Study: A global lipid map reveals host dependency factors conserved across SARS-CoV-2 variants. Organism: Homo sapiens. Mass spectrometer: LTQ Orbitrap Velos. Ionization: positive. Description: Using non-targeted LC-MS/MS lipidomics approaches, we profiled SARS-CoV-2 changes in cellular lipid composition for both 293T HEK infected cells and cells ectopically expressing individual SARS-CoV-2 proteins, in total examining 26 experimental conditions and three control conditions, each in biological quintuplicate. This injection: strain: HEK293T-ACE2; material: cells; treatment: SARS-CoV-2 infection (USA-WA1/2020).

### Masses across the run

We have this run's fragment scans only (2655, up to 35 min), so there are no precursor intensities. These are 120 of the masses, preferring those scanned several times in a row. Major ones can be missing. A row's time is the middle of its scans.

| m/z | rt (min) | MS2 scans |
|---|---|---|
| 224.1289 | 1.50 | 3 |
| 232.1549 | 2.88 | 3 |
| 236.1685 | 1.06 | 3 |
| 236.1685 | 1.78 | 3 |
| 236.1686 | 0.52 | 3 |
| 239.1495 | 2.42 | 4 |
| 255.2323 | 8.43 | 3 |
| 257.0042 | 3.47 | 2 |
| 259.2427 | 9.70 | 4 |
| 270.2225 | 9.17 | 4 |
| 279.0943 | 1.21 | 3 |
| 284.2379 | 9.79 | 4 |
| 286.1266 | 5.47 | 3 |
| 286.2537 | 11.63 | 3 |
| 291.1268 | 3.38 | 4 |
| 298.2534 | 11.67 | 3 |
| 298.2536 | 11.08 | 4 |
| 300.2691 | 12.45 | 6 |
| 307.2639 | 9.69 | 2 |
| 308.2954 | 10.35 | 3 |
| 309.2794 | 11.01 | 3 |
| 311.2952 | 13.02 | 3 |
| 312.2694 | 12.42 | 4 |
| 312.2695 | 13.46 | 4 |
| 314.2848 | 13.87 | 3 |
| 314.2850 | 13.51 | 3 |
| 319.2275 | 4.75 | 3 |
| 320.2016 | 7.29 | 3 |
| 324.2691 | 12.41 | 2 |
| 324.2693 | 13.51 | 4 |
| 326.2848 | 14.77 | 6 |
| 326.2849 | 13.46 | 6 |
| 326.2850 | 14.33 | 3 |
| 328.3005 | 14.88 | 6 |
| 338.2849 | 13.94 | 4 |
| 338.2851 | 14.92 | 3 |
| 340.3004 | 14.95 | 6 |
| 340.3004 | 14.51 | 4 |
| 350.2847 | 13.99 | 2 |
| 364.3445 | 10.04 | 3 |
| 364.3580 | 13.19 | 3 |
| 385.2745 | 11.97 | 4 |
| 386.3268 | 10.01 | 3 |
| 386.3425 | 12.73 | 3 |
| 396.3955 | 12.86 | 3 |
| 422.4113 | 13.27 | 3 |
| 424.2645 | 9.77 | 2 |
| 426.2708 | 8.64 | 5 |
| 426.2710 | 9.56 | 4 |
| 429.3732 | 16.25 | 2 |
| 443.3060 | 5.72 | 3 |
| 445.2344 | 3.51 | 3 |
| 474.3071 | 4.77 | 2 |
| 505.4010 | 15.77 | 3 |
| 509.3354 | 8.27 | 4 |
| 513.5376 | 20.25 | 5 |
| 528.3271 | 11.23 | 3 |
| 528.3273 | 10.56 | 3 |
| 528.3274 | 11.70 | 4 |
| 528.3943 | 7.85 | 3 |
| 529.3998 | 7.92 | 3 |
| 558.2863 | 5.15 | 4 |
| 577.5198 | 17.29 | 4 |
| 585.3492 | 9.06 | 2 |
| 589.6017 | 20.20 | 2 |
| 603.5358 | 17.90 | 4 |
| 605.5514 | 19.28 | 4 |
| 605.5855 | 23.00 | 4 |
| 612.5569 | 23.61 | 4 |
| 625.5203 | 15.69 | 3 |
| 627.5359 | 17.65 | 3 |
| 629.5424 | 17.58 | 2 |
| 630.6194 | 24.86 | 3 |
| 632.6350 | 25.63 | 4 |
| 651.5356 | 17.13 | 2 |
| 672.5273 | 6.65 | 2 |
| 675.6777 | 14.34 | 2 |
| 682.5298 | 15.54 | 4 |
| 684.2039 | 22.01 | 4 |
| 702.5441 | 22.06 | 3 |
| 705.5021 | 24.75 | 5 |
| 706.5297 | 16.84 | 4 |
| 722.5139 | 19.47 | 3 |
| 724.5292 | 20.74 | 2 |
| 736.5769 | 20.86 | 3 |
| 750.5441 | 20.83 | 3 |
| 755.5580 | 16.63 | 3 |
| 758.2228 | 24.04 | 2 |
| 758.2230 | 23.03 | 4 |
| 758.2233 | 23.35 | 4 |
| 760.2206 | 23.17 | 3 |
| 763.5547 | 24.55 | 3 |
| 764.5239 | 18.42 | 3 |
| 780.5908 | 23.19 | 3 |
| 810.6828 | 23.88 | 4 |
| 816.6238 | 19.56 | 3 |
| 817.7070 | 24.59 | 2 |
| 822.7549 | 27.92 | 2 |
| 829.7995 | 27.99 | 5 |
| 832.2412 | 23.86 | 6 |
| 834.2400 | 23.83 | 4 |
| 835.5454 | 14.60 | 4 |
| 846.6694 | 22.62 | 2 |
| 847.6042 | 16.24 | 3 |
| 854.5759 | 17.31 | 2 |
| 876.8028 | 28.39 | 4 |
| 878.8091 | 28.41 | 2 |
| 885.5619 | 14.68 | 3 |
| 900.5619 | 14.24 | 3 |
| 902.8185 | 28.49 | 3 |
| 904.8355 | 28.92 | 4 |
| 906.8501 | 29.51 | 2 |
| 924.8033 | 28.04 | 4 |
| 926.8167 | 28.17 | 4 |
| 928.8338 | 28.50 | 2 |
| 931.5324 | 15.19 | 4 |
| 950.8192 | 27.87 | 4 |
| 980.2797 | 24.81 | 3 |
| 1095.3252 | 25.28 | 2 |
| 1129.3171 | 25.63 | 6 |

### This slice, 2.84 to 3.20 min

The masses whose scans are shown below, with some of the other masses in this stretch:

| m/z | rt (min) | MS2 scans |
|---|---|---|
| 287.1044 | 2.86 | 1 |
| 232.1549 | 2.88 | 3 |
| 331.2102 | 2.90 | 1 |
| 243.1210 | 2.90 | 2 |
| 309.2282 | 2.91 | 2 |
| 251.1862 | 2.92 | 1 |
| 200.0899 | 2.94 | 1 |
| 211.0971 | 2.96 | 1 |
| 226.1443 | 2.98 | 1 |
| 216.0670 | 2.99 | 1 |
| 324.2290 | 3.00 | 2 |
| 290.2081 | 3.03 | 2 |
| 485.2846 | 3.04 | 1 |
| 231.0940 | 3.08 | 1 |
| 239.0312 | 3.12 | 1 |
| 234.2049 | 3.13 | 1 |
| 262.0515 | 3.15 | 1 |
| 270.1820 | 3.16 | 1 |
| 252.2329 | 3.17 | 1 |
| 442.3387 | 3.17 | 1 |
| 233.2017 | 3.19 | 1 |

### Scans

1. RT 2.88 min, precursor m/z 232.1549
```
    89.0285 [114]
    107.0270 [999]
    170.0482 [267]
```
Best ion formula, uncertain: C11H22NO4+. Much of the strong signal is not assigned to this ion.

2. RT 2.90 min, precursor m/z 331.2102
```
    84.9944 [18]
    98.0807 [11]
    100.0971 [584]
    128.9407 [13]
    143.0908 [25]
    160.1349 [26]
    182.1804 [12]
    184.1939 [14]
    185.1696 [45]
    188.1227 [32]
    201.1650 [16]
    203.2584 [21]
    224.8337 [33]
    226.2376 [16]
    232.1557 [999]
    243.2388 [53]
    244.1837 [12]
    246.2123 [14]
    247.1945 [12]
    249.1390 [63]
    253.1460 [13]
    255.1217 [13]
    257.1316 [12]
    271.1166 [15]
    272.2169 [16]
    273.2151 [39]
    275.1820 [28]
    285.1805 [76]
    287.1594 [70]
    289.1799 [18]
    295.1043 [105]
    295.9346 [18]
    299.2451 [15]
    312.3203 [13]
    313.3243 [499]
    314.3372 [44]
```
The ion is C15H32NaO6+. Another ion of the same compound would help confirm this. Much of the strong signal is not assigned to this ion.

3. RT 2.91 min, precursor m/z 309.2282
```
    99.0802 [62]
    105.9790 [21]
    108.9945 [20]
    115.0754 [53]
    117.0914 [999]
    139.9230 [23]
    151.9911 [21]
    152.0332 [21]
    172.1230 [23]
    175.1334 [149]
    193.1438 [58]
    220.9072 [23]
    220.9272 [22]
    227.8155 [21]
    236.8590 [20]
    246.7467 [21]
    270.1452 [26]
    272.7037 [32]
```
Likely formula C15H32O6 ([M+H]+, ion C15H33O6+). Confidence 0.97. Class: Organooxygen compounds.
Peak assignments:
99.0802 C6H11O+
115.0754 C6H11O2+
117.0914 C6H13O2+
175.1334 C9H19O3+
193.1438 C9H21O4+
Structure candidates for C15H32O6 [M+H]+, most likely first:
0.20 PPG (5), CC(O)COC(C)COC(C)COC(C)COC(C)CO
0.10 OCCCOCCCOCCCOCCCOCCCO
0.08 CC(O)COCC(C)OC(C)COCC(C)OC(C)CO
0.05 CC(O)COC(C)COCC(C)OCC(C)OCC(C)O
0.03 CC(O)COCC(C)OCC(C)OCC(C)OCC(C)O (in silico)
0.54 something else

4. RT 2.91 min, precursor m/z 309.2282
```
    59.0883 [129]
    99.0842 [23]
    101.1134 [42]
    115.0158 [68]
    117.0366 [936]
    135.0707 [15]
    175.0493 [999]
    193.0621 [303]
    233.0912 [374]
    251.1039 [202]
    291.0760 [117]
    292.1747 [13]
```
The ion is C15H33O6+. This scan alone may not settle the call. Much of the strong signal is not assigned to this ion.

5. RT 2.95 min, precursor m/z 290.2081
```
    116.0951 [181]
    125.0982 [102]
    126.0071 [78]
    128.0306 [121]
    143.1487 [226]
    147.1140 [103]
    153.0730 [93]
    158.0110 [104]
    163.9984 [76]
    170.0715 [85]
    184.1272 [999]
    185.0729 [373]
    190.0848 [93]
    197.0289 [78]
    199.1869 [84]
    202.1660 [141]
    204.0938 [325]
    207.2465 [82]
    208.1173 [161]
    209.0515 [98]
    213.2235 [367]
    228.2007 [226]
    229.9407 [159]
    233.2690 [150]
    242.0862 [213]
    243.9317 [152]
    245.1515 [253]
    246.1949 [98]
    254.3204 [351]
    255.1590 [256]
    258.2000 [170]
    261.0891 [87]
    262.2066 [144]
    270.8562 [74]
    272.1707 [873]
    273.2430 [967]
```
Mass differences fit C2H7N to 245.1515.

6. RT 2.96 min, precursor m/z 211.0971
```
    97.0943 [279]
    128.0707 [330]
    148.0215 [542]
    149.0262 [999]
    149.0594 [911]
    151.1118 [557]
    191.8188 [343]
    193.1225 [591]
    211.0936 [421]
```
The ion is C11H15O4+.

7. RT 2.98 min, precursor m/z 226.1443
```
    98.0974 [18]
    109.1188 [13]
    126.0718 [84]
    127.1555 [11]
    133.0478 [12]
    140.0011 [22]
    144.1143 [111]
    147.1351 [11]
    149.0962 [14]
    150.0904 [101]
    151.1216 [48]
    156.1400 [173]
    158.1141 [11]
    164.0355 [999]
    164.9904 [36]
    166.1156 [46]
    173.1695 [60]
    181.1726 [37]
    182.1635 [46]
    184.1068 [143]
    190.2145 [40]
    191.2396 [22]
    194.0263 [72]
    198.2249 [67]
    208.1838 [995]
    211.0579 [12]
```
Best ion formula, uncertain: C12H20NO3+. Much of the strong signal is not assigned to this ion.

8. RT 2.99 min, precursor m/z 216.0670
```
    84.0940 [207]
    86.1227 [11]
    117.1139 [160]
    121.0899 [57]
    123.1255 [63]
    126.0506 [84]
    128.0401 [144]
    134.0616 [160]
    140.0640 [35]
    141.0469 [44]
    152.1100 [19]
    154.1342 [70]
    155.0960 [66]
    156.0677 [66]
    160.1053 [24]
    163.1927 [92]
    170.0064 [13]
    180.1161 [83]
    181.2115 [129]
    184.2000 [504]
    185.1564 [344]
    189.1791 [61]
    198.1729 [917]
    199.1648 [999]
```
Best ion formula, uncertain: C7H15NNaO3S+. This scan alone may not settle the call. Much of the strong signal is not assigned to this ion.

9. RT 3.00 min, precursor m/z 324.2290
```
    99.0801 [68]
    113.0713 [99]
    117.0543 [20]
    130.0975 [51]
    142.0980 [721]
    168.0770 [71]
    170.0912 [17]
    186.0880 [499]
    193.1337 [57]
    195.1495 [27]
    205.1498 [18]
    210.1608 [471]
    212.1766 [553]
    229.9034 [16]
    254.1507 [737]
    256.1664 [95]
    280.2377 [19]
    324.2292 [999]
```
Best ion formula, uncertain: C17H30N3O3+. Confidence 0.60.
Peak assignments:
99.0801 C6H11O+
113.0713 C5H9N2O+
130.0975 C5H12N3O+
142.0980 C6H12N3O+
168.0770 C7H10N3O2+
186.0880 C7H12N3O3+
193.1337 C11H17N2O+
210.1608 C11H20N3O+
212.1766 C11H22N3O+
254.1507 C12H20N3O3+ loss of C5H10
256.1664 C12H22N3O3+ loss of C5H8
324.2292 precursor

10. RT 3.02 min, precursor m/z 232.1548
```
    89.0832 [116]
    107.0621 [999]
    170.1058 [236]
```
Best ion formula, uncertain: C11H22NO4+. Much of the strong signal is not assigned to this ion.

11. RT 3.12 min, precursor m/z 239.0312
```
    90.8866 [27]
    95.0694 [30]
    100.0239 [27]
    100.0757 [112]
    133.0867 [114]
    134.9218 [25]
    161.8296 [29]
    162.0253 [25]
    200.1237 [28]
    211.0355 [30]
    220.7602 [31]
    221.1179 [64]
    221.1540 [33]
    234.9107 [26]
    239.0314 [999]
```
Mass differences fit CO to 211.0355.

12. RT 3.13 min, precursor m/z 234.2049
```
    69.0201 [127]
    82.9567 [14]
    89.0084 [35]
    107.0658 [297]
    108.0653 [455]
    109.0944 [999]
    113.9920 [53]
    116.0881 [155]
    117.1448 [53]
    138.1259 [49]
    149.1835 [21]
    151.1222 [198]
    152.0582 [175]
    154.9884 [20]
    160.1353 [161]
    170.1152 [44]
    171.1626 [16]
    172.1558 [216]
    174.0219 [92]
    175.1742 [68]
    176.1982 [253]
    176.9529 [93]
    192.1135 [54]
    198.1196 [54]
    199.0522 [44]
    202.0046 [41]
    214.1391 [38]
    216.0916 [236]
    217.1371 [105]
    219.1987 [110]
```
Low-mass fragments fit 172.1558 C7H18N5+, 108.0653 C3H10NO3+.

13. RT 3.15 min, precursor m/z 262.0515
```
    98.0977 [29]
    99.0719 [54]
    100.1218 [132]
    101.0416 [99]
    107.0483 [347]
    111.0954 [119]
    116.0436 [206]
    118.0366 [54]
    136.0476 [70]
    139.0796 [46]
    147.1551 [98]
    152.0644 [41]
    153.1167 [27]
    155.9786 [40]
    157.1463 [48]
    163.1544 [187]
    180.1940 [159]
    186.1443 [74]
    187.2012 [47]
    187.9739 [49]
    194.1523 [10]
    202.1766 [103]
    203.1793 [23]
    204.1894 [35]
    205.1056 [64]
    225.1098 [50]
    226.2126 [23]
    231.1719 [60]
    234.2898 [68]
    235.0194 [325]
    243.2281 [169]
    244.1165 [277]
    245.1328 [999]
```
Best ion formula, uncertain: C11H13NNaO3S+. Another ion of the same compound would help confirm this. Much of the strong signal is not assigned to this ion.

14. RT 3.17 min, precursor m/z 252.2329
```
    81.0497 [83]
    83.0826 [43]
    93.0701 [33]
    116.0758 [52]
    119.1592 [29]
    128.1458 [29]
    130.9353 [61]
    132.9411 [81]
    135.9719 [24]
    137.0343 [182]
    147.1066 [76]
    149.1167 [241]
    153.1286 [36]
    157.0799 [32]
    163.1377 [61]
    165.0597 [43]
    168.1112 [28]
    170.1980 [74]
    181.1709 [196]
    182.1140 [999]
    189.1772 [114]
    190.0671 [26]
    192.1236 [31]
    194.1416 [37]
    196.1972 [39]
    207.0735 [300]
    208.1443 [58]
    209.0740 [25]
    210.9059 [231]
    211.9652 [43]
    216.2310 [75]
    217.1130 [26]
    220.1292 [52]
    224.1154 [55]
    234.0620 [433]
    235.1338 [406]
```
Best ion formula, uncertain: C16H30NO+. This scan alone may not settle the call. Much of the strong signal is not assigned to this ion.

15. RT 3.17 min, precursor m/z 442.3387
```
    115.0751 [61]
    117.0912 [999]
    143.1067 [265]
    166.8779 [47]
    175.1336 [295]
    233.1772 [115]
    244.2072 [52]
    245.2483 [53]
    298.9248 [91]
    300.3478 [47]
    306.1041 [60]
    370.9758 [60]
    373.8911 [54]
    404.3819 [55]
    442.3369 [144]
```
[M+NH4]+ of C21H44O8, probably PPG (7), CC(O)COC(C)COC(C)COC(C)COC(C)COC(C)COC(C)CO. Confidence 0.71. Class: Organooxygen compounds.
Peak assignments:
115.0751 C6H11O2+
117.0912 C6H13O2+
143.1067 C8H15O2+
175.1336 C9H19O3+
233.1772 C15H23NO+•
245.2483 C15H33O2+
442.3369 precursor
Structure candidates for C21H44O8 [M+NH4]+, most likely first:
0.71 PPG (7), CC(O)COC(C)COC(C)COC(C)COC(C)COC(C)COC(C)CO
0.04 CC(O)COCC(C)OCC(C)OCC(C)OCC(C)OCC(C)OCC(C)O
0.25 something else

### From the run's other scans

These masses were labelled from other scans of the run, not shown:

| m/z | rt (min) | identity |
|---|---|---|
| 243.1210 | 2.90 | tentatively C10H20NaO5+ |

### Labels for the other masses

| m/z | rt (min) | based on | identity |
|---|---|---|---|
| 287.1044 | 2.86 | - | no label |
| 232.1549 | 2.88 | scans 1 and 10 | tentatively C11H22NO4+ (the spectrum may be mixed) |
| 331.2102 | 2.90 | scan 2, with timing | probably [M+Na]+ of the molecule that gives 309.2282 (C15H32O6) |
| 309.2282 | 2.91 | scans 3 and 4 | probably C15H32O6 [M+H]+ |
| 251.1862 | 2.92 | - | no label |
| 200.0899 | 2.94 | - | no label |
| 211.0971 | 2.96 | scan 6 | probably C11H15O4+ |
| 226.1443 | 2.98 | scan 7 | tentatively C12H20NO3+ (the spectrum may be mixed) |
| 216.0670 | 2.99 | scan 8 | tentatively C7H15NNaO3S+ (the spectrum may be mixed) |
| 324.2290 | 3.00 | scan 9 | tentatively C17H30N3O3+ |
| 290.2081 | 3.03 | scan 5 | no label |
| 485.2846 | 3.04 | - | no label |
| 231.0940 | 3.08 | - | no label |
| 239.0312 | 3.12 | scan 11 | no label |
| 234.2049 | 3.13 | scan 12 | no label |
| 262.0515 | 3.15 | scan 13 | tentatively C11H13NNaO3S+ (the spectrum may be mixed) |
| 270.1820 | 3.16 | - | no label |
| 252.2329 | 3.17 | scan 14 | tentatively C16H30NO+ (the spectrum may be mixed) |
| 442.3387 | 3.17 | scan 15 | likely PPG (7), C21H44O8 [M+NH4]+, usually a lab contaminant |
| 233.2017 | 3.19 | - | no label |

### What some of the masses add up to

- At 2.91 min, 2 masses probably come from one molecule, C15H32O6: 309.2282 [M+H]+ and 331.2102 [M+Na]+.